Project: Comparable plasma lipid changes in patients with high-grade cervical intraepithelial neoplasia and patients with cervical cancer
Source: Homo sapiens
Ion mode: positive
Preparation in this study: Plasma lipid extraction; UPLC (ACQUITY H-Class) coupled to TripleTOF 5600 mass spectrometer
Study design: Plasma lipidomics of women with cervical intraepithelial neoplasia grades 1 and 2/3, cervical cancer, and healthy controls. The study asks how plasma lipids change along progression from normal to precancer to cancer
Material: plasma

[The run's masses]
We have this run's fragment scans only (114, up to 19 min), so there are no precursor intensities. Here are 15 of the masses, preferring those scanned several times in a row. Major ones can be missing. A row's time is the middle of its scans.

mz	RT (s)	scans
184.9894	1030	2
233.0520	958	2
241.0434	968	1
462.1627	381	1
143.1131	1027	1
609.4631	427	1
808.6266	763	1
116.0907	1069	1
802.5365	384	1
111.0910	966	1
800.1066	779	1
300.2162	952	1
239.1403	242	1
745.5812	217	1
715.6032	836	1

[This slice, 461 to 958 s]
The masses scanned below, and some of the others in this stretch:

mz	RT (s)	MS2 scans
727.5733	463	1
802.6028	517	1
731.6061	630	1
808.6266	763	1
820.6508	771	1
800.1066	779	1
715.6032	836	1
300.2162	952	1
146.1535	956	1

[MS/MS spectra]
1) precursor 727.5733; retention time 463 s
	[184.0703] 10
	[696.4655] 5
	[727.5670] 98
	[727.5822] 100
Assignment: Tentative composition C41H80N2O6P+.

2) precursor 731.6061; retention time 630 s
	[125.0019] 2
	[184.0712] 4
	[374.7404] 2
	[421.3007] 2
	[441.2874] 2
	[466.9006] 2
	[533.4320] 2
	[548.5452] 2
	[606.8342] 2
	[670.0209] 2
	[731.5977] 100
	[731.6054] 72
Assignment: Tentative composition C41H84N2O6P+.

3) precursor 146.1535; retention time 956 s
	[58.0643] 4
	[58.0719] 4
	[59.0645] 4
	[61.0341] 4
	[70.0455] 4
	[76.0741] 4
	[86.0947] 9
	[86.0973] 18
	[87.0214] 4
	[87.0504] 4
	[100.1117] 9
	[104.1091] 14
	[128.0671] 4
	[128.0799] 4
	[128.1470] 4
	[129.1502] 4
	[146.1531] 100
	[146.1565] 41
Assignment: Tentative composition C8H20NO+.

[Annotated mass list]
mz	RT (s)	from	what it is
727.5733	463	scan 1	tentatively C41H80N2O6P+
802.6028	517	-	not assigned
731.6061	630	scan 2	tentatively C41H84N2O6P+
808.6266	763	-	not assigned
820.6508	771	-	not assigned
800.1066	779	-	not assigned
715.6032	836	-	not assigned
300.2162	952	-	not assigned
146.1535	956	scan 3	tentatively C8H20NO+